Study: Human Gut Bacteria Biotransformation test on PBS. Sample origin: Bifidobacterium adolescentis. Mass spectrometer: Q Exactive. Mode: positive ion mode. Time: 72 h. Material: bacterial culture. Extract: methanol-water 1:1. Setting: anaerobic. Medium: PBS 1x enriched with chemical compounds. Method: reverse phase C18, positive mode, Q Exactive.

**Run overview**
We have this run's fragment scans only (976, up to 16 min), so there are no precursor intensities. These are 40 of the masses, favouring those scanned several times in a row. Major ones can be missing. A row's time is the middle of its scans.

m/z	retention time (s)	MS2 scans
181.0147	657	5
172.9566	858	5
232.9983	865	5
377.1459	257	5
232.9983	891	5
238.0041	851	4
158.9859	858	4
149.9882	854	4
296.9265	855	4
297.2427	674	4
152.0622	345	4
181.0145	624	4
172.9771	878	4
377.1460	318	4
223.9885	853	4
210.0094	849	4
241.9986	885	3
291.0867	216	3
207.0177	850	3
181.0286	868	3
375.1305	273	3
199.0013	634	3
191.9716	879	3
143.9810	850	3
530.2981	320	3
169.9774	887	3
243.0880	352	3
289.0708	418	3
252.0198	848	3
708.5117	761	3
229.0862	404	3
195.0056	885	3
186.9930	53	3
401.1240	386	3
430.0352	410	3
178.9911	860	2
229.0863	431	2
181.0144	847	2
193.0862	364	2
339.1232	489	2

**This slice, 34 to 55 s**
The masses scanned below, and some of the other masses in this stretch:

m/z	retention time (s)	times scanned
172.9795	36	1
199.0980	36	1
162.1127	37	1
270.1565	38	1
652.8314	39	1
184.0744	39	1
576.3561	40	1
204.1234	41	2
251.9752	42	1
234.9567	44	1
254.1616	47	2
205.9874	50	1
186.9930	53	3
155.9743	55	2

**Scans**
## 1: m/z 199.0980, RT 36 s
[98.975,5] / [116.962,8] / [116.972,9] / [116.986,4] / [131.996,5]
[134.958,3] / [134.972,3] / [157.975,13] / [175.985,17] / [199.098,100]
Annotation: Unknown.

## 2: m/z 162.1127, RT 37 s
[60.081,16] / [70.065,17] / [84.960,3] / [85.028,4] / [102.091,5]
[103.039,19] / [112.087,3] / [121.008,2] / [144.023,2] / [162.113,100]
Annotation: Composition C7H16NO3+; not identified further. This scan alone may not settle the call. (p = 0.98)

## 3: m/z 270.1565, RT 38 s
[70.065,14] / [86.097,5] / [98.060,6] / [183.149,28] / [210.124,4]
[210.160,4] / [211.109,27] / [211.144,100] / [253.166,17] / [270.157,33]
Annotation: Peaks explained: 183.149 C10H19N2O+, 98.060 C5H8NO+, 86.097 C5H12N+, 70.065 C4H8N+. C11H20N5O3+; most likely C11H19N5O3 as [M+H]+. No structure assigned.

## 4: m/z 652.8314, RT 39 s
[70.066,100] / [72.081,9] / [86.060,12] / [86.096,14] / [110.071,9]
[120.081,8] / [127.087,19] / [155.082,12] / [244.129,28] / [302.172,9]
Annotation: Not annotated.

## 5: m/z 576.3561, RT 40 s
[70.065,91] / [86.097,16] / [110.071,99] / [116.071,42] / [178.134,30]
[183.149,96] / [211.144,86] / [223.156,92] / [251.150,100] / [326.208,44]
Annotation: Unassigned.

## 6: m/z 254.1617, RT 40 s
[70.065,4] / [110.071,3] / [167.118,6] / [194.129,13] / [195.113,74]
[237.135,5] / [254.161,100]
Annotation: Assigned product ions: 195.113 C10H15N2O2+, 194.129 C10H16N3O+. [M+H]+ of C11H19N5O2; a weak lead is Verpacamide A, NC(N)=NCCCC1NC(=O)C2CCCN2C1=O or something close to it. (p = 0.60) Likely class: Carboxylic acids and derivatives.

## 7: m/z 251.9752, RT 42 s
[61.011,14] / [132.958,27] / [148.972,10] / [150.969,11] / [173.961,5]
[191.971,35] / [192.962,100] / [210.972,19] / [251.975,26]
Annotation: Likely inorganic or metal-containing ion. (p = 0.80)

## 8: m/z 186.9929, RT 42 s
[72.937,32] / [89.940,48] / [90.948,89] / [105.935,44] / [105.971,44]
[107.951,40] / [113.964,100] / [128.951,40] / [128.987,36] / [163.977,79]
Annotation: Likely inorganic or metal-containing ion. (p = 0.80)

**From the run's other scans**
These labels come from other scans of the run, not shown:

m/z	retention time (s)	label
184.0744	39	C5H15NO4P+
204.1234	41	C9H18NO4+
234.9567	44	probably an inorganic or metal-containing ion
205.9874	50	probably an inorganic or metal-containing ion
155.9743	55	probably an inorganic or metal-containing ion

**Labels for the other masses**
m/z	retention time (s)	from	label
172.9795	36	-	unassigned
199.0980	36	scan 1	unassigned
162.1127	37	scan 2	probably C7H16NO3+
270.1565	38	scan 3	probably C11H19N5O3 [M+H]+
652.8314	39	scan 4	unassigned
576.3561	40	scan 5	unassigned
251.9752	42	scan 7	probably an inorganic or metal-containing ion
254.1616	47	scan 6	tentatively Verpacamide A or an isomer, C11H19N5O2 [M+H]+
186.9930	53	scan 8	probably an inorganic or metal-containing ion